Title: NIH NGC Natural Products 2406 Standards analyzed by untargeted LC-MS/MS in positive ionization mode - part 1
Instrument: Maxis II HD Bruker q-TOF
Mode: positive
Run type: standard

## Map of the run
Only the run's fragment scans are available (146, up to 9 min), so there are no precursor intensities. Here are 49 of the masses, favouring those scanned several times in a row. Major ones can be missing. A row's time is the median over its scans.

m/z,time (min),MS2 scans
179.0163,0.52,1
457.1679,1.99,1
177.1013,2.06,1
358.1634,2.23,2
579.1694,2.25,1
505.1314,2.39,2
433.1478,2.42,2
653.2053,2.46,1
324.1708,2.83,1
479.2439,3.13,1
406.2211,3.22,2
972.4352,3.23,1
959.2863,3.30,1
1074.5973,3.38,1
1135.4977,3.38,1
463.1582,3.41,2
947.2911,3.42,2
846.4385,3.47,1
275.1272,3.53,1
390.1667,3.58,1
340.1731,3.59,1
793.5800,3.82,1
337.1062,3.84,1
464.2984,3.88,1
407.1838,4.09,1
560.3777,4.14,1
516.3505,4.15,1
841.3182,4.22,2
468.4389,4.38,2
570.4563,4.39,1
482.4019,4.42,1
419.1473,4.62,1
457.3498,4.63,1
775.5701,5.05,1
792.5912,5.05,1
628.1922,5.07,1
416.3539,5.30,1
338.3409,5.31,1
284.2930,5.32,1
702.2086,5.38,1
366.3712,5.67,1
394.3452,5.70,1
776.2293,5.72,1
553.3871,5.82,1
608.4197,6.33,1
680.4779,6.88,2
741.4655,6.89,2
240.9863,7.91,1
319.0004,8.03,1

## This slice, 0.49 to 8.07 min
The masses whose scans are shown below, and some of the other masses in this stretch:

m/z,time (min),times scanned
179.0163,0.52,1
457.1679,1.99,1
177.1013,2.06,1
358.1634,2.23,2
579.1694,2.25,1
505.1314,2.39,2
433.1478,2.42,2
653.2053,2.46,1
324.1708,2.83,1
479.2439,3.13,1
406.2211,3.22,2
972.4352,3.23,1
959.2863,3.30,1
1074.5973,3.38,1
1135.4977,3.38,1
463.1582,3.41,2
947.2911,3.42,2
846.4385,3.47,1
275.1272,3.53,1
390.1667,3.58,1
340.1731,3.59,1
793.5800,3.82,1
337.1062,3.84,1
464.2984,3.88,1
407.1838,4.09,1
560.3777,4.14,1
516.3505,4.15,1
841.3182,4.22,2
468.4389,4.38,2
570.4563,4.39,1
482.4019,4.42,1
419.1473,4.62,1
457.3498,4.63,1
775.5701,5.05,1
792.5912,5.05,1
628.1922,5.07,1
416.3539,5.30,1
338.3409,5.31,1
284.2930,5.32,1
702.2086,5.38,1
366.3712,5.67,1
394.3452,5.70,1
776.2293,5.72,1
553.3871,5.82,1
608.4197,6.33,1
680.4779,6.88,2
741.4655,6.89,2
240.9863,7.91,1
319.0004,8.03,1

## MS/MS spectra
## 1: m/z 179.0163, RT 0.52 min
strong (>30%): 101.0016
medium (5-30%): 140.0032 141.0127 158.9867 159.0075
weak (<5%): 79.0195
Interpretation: Best ion formula, uncertain: C4H12NaO2S2+. This scan alone may not settle the call.
Peaks:
  101.0016 C2H6NaOS+ loss of C2H6OS
  79.0195 C2H7OS+ loss of C2H5NaOS

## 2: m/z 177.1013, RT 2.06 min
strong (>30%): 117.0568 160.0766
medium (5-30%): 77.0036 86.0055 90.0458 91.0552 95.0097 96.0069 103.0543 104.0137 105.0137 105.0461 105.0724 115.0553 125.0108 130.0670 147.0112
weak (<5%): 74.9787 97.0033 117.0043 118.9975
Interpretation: [M+H]+ of C10H12N2O; probably CC1(C)NC(=O)c2ccccc2N1 or a near isomer. Likely class: Indoles and derivatives.
Peaks:
  160.0766 C10H10NO+ loss of NH3
  130.0670 C9H8N+ loss of CH5NO
  115.0553 C9H7+ loss of CH6N2O
  105.0461 C6H5N2+ loss of C4H8O
  103.0543 C8H7+ loss of C2H6N2O
  91.0552 C7H7+ loss of C3H6N2O
Structure candidates for C10H12N2O [M+H]+, most likely first:
  0.44 CC1(C)NC(=O)c2ccccc2N1
  0.05 4-Hydroxytryptamine, NCCc1c[nH]c2cccc(O)c12
  0.51 none of these

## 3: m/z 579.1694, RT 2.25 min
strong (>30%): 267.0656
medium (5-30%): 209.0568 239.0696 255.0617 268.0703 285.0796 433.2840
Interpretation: [M+H]+ of C27H30O14; a weak lead is Damnacanthol3-O-primeveroside, COc1c(CO)c(OC2OC(COC3OCC(O)C(O)C3O)C(O)C(O)C2O)cc2c1C(=O)c1ccccc1C2=O or something close to it.
Peaks:
  285.0796 C9H17O10+
  267.0656 C16H11O4+
  239.0696 C15H11O3+
Structure candidates for C27H30O14 [M+H]+, most likely first:
  0.31 Damnacanthol3-O-primeveroside, COc1c(CO)c(OC2OC(COC3OCC(O)C(O)C3O)C(O)C(O)C2O)cc2c1C(=O)c1ccccc1C2=O
  0.69 none of these

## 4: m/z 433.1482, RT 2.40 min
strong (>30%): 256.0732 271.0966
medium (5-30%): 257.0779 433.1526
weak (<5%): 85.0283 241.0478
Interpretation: Tentatively Homonataloin B, COc1c(O)ccc2c1C(=O)c1c(O)cc(C)cc1C2C1OC(CO)C(O)C(O)C1O (C22H24O9, [M+H]+). Likely class: Anthracenes.
Peaks:
  433.1526 C22H25O9+ precursor
  271.0966 C16H15O4+
  241.0478 C14H9O4+
  85.0283 C4H5O2+
Structure candidates for C22H24O9 [M+H]+, most likely first:
  0.63 Homonataloin B, COc1c(O)ccc2c1C(=O)c1c(O)cc(C)cc1C2C1OC(CO)C(O)C(O)C1O
  0.37 none of these

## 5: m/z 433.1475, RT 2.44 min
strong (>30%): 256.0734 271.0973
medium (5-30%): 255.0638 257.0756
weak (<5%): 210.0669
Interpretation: Tentatively Homonataloin B, COc1c(O)ccc2c1C(=O)c1c(O)cc(C)cc1C2C1OC(CO)C(O)C(O)C1O (C22H24O9, [M+H]+). Likely class: Anthracenes.
Peaks:
  271.0973 C16H15O4+
  255.0638 C15H11O4+
Structure candidates for C22H24O9 [M+H]+, most likely first:
  0.63 Homonataloin B, COc1c(O)ccc2c1C(=O)c1c(O)cc(C)cc1C2C1OC(CO)C(O)C(O)C1O
  0.37 none of these

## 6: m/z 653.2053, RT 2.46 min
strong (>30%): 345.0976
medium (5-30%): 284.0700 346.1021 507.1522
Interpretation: [M+H]+ of C30H36O16; a weak lead is 3',4',5'-Trimethoxytricetin 7-[rhamnosyl-(1->6)-glucoside], COc1cc(-c2cc(=O)c3c(O)cc(OC4OC(COC5OC(C)C(O)C(O)C5O)C(O)C(O)C4O)cc3o2)cc(OC)c1OC or something close to it. Likely class: Flavonoids.
Peaks:
  507.1522 C24H27O12+
  345.0976 C18H17O7+

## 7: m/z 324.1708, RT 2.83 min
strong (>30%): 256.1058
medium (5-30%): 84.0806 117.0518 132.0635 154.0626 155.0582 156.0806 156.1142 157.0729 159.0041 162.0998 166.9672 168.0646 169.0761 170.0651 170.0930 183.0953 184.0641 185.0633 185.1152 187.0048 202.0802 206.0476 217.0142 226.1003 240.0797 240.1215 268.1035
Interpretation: Ion C19H22N3O2+, likely [M+H]+ of C19H21N3O2; structure open.
Peaks:
  256.1058 C14H14N3O2+ loss of C5H8
  240.0797 C13H10N3O2+ loss of C6H12
  170.0930 C7H12N3O2+
  169.0761 C11H9N2+
  156.1142 C7H14N3O+
  156.0806 C11H10N+
  154.0626 C6H8N3O2+
  84.0806 C5H10N+

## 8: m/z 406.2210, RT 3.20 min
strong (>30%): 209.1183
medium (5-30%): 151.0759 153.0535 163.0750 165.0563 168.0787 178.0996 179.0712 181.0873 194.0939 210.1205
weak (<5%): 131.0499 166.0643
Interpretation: Ion C22H32NO6+, likely [M+NH4]+ of C22H28O6; structure open.
Peaks:
  209.1183 C12H17O3+
  181.0873 C10H13O3+
  179.0712 C10H11O3+
  166.0643 C12H8N+
  165.0563 C9H9O3+
  163.0750 C10H11O2+
  153.0535 C8H9O3+
  151.0759 C9H11O2+
  131.0499 C9H7O+
Structure candidates for C22H28O6 [M+NH4]+, most likely first:
  0.21 COc1cc(C=CCO)ccc1OC(C)Cc1cc(OC)c(OC)c(OC)c1
  0.04 C=CCc1cc(O)c(OC(C)Cc2cc(OC)c(OC)c(OC)c2)c(OC)c1 (in silico)
  0.75 none of these

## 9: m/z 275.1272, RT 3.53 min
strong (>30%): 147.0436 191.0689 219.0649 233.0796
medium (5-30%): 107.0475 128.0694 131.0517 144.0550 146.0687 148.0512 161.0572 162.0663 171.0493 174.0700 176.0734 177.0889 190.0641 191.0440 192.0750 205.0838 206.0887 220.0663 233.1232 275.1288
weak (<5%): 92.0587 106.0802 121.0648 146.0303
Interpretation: Tentatively Rutacultin, C=CC(C)(C)c1cc2cc(OC)c(OC)cc2oc1=O (C16H18O4, [M+H]+). Likely class: Coumarins and derivatives.
Peaks:
  275.1288 C16H19O4+ precursor
  233.0796 C13H13O4+ loss of C3H6
  219.0649 C12H11O4+ loss of C4H8
  205.0838 C12H13O3+ loss of C4H6O
  191.0689 C11H11O3+ loss of C5H8O
  147.0436 C9H7O2+
  121.0648 C8H9O+
  107.0475 C7H7O+
Structure candidates for C16H18O4 [M+H]+, most likely first:
  0.69 Rutacultin, C=CC(C)(C)c1cc2cc(OC)c(OC)cc2oc1=O
  0.31 none of these

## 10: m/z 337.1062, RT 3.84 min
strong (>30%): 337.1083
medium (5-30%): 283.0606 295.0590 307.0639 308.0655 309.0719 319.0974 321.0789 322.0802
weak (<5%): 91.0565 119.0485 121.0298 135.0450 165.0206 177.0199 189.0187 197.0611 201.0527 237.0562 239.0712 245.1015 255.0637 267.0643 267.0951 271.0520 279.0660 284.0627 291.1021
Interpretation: [M+H]+ of C20H16O5; a weak lead is Alpinumisoflavone, CC1(C)C=Cc2c(cc3occ(-c4ccc(O)cc4)c(=O)c3c2O)O1 or something close to it.
Peaks:
  337.1083 C20H17O5+ precursor
  321.0789 C19H13O5+ loss of CH4
  319.0974 C20H15O4+ loss of H2O
  295.0590 C17H11O5+ loss of C3H6
  291.1021 C19H15O3+ loss of CH2O2
  283.0606 C16H11O5+ loss of C4H6
  279.0660 C17H11O4+ loss of C3H6O
  267.0643 C16H11O4+ loss of C4H6O
  255.0637 C15H11O4+ loss of C5H6O
  239.0712 C15H11O3+ loss of C5H6O2
  237.0562 C15H9O3+
  201.0527 C12H9O3+
  197.0611 C13H9O2+
  177.0199 C9H5O4+
  135.0450 C8H7O2+
  121.0298 C7H5O2+
  119.0485 C8H7O+
Structure candidates for C20H16O5 [M+H]+, most likely first:
  0.22 Alpinumisoflavone, CC1(C)C=Cc2c(cc3occ(-c4ccc(O)cc4)c(=O)c3c2O)O1
  0.78 none of these

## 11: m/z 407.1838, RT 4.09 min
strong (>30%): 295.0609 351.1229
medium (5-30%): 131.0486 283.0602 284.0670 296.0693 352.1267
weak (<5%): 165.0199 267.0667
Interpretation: Ion C25H27O5+, likely [M+H]+ of C25H26O5; structure open. Likely class: Isoflavonoids.
Peaks:
  351.1229 C21H19O5+ loss of C4H8
  295.0609 C17H11O5+
  283.0602 C16H11O5+
  267.0667 C16H11O4+
  165.0199 C8H5O4+
  131.0486 C9H7O+
Structure candidates for C25H26O5 [M+H]+, most likely first:
  0.14 isolupalbigenin, CC(C)=CCc1cc(-c2coc3c(CC=C(C)C)c(O)cc(O)c3c2=O)ccc1O
  0.14 lupalbigenin, CC(C)=CCc1cc(-c2coc3cc(O)c(CC=C(C)C)c(O)c3c2=O)ccc1O
  0.72 none of these

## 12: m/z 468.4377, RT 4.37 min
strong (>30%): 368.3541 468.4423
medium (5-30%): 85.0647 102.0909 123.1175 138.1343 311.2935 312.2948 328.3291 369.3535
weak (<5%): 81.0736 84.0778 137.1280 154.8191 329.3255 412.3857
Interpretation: [M+H]+ of C29H57NO3; probably CCCCCCCCCCCCCCCCCC(=O)OCCN1C(C)(C)CC(O)CC1(C)C or a near isomer. Likely class: Fatty Acyls.
Peaks:
  468.4423 C29H58NO3+ precursor
  369.3535 C27H45+
  368.3541 C23H46NO2+
  311.2935 C20H39O2+
  123.1175 C9H15+
  102.0909 C5H12NO+
  85.0647 C5H9O+

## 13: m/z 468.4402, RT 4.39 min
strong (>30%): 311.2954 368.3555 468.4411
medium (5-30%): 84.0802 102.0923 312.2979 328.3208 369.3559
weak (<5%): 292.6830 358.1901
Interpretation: [M+H]+ of C29H57NO3; a weak lead is CCCCCCCCCCCCCCCCCC(=O)OCCN1C(C)(C)CC(O)CC1(C)C or something close to it.
Peaks:
  468.4411 C29H58NO3+ precursor
  369.3559 C27H45+
  368.3555 C23H46NO2+
  328.3208 C20H42NO2+
  311.2954 C20H39O2+
  102.0923 C5H12NO+
  84.0802 C5H10N+

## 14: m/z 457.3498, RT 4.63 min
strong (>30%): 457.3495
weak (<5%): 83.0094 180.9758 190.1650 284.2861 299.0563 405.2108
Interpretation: Best ion formula, uncertain: C24H50NaO6+. Another ion of the same compound would help confirm this.

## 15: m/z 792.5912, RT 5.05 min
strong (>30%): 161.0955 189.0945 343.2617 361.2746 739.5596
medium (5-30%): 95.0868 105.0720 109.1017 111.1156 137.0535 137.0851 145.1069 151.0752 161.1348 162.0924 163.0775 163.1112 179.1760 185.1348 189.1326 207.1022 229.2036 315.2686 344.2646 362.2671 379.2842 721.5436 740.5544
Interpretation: Best ion formula, uncertain: C46H83NO7P+.
Peaks:
  740.5544 C42H79NO7P+ loss of C4H4
  739.5596 C43H80O7P+ loss of C3H3N
  379.2842 C23H39O4+
  362.2671 C22H36NO3+
  361.2746 C23H37O3+
  343.2617 C23H35O2+
  315.2686 C22H35O+
  207.1022 C12H15O3+
  163.1112 C11H15O+
  162.0924 C10H12NO+
  161.0955 C11H13O+
  151.0752 C9H11O2+
  111.1156 C8H15+
  109.1017 C8H13+
  95.0868 C7H11+

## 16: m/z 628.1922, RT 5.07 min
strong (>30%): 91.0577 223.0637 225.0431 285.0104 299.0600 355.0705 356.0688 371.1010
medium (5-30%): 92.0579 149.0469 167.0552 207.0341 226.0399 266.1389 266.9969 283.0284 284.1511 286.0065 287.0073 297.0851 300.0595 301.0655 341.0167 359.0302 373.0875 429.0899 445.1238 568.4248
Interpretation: Likely siloxane background ion.

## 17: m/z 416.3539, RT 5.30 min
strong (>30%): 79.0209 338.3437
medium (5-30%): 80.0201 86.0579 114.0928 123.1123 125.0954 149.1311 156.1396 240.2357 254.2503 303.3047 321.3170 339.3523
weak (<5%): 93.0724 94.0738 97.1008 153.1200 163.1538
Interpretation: Best ion formula, uncertain: C27H46NO2+. This scan alone may not settle the call. Some main peaks are unassigned, so the spectrum may be mixed.

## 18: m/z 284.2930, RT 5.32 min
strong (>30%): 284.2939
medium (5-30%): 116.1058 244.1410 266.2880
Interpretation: Best ion formula, uncertain: C18H38NO+.

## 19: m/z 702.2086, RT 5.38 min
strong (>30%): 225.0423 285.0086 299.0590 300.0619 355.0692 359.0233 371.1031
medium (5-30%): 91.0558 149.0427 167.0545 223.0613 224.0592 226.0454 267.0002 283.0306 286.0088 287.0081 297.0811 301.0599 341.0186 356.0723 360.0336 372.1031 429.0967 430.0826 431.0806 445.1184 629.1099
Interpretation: Likely siloxane background ion.

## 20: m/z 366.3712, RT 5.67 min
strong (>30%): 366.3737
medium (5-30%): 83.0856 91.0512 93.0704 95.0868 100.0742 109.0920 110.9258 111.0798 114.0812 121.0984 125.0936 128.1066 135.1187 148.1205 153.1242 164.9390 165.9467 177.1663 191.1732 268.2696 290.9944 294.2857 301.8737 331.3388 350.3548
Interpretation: Best ion formula, uncertain: C24H48NO+. This scan alone may not settle the call.

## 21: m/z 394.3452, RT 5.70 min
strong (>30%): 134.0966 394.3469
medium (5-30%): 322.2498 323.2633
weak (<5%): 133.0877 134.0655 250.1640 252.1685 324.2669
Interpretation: Tentatively DODPA, CC(C)(C)CC(C)(C)c1ccc(Nc2ccc(C(C)(C)CC(C)(C)C)cc2)cc1 (C28H43N, [M+H]+). Likely class: Benzene and substituted derivatives.
Peaks:
  394.3469 C28H44N+ precursor
  322.2498 C23H32N+ loss of C5H12
  134.0966 C9H12N+
Structure candidates for C28H43N [M+H]+, most likely first:
  0.69 DODPA, CC(C)(C)CC(C)(C)c1ccc(Nc2ccc(C(C)(C)CC(C)(C)C)cc2)cc1
  0.12 CCCCCC(C)(C)c1ccc(Nc2ccc(C(C)(C)CCCCC)cc2)cc1
  0.04 CCC(C)(C)C(C)(C)c1ccc(Nc2ccc(C(C)(C)C(C)(C)CC)cc2)cc1
  0.15 none of these

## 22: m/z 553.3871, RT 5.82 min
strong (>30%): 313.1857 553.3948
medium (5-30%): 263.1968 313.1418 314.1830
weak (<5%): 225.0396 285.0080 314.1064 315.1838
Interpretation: Best ion formula, uncertain: C30H58NaO5S+.
Peaks:
  553.3948 C30H58NaO5S+ precursor
  313.1857 C17H29O3S+
  313.1418 C14H26NaO4S+
  263.1968 C15H28NaO2+
Structure candidates for C30H58O5S [M+Na]+, most likely first:
  0.37 Didodecyl 3,3'-sulphinylbispropionate, CCCCCCCCCCCCOC(=O)CC[S+]([O-])CCC(=O)OCCCCCCCCCCCC
  0.63 none of these

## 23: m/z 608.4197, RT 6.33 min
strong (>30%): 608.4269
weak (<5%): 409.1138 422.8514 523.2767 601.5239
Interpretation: Best ion formula, uncertain: C36H60NNaO3P+. Another ion of the same compound would help confirm this.

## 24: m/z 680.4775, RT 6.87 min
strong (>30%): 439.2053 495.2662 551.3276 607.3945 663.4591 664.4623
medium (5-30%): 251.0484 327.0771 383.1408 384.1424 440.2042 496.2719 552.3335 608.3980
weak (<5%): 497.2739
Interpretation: Likely Tris(2,4-di-tert-butylphenyl)phosphate, CC(C)(C)c1ccc(OP(=O)(Oc2ccc(C(C)(C)C)cc2C(C)(C)C)Oc2ccc(C(C)(C)C)cc2C(C)(C)C)c(C(C)(C)C)c1 (C42H63O4P, [M+NH4]+). Likely class: Organic phosphoric acids and derivatives.
Peaks:
  663.4591 C42H64O4P+ loss of NH3
  607.3945 C38H56O4P+ loss of C4H11N
  551.3276 C34H48O4P+
  495.2662 C30H40O4P+
  439.2053 C26H32O4P+
  383.1408 C22H24O4P+
Structure candidates for C42H63O4P [M+NH4]+, most likely first:
  0.85 Tris(2,4-di-tert-butylphenyl)phosphate, CC(C)(C)c1ccc(OP(=O)(Oc2ccc(C(C)(C)C)cc2C(C)(C)C)Oc2ccc(C(C)(C)C)cc2C(C)(C)C)c(C(C)(C)C)c1
  0.15 none of these

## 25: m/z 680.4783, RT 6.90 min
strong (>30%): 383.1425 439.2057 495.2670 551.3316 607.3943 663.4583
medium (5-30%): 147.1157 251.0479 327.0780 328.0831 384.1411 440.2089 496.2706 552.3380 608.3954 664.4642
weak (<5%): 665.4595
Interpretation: Likely Tris(2,4-di-tert-butylphenyl)phosphate, CC(C)(C)c1ccc(OP(=O)(Oc2ccc(C(C)(C)C)cc2C(C)(C)C)Oc2ccc(C(C)(C)C)cc2C(C)(C)C)c(C(C)(C)C)c1 (C42H63O4P, [M+NH4]+). Likely class: Organic phosphoric acids and derivatives.
Peaks:
  663.4583 C42H64O4P+ loss of NH3
  607.3943 C38H56O4P+ loss of C4H11N
  551.3316 C34H48O4P+
  495.2670 C30H40O4P+
  439.2057 C26H32O4P+
  383.1425 C22H24O4P+
  147.1157 C11H15+
Structure candidates for C42H63O4P [M+NH4]+, most likely first:
  0.85 Tris(2,4-di-tert-butylphenyl)phosphate, CC(C)(C)c1ccc(OP(=O)(Oc2ccc(C(C)(C)C)cc2C(C)(C)C)Oc2ccc(C(C)(C)C)cc2C(C)(C)C)c(C(C)(C)C)c1
  0.15 none of these

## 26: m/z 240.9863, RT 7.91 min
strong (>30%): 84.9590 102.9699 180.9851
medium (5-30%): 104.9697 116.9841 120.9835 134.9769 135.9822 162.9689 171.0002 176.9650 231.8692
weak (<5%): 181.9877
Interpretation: Likely inorganic or metal-containing ion.

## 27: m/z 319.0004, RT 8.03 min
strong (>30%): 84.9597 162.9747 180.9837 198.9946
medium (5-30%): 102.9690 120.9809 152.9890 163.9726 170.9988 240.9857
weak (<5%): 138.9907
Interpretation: Likely inorganic or metal-containing ion.

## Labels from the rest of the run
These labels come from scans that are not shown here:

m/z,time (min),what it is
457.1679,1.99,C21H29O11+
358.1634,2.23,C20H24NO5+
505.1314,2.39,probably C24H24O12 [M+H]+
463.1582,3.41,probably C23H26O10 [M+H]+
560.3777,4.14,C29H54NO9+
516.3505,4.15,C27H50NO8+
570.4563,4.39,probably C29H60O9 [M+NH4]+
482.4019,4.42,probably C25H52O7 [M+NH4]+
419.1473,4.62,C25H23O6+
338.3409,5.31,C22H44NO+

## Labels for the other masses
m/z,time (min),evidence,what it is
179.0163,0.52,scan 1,tentatively C4H12NaO2S2+
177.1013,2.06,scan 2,"likely CC1(C)NC(=O)c2ccccc2N1 or an isomer, C10H12N2O [M+H]+"
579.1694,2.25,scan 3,"tentatively Damnacanthol3-O-primeveroside or an isomer, C27H30O14 [M+H]+"
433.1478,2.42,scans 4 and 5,"tentatively Homonataloin B, C22H24O9 [M+H]+"
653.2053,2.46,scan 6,"tentatively 3',4',5'-Trimethoxytricetin 7-[rhamnosyl-(1->6)-glucoside] or an isomer, C30H36O16 [M+H]+"
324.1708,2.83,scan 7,probably C19H21N3O2 [M+H]+
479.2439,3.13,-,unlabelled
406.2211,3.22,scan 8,probably C22H28O6 [M+NH4]+
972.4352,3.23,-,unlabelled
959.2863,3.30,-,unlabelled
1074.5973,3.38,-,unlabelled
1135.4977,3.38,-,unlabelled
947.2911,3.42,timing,probably [2M+Na]+ of the molecule that gives 463.1582 (C23H26O10)
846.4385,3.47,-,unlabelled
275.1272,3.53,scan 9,"tentatively Rutacultin, C16H18O4 [M+H]+"
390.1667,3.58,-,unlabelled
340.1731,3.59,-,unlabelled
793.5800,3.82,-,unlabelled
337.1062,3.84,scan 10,"tentatively Alpinumisoflavone or an isomer, C20H16O5 [M+H]+"
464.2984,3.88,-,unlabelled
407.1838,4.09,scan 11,probably C25H26O5 [M+H]+
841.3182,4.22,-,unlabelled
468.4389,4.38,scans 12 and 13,"likely CCCCCCCCCCCCCCCCCC(=O)OCCN1C(C)(C)CC(O)CC1(C)C or an isomer, C29H57NO3 [M+H]+, usually a lab contaminant"
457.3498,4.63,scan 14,tentatively C24H50NaO6+
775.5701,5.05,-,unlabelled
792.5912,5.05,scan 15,tentatively C46H83NO7P+
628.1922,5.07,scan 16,probably a siloxane background ion
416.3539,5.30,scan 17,tentatively C27H46NO2+ (the spectrum may be mixed)
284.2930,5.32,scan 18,tentatively C18H38NO+
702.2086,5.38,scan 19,probably a siloxane background ion
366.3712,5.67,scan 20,tentatively C24H48NO+
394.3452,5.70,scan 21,"tentatively DODPA, C28H43N [M+H]+, usually a lab contaminant"
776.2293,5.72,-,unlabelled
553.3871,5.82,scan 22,tentatively C30H58NaO5S+
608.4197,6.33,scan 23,tentatively C36H60NNaO3P+
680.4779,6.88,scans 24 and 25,"likely Tris(2,4-di-tert-butylphenyl)phosphate, C42H63O4P [M+NH4]+, usually a lab contaminant"
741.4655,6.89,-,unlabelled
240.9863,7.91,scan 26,probably an inorganic or metal-containing ion
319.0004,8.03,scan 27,probably an inorganic or metal-containing ion

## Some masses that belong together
- At 3.41 min, 2 masses probably come from one molecule, C23H26O10: 463.1582 [M+H]+ and 947.2911 [2M+Na]+.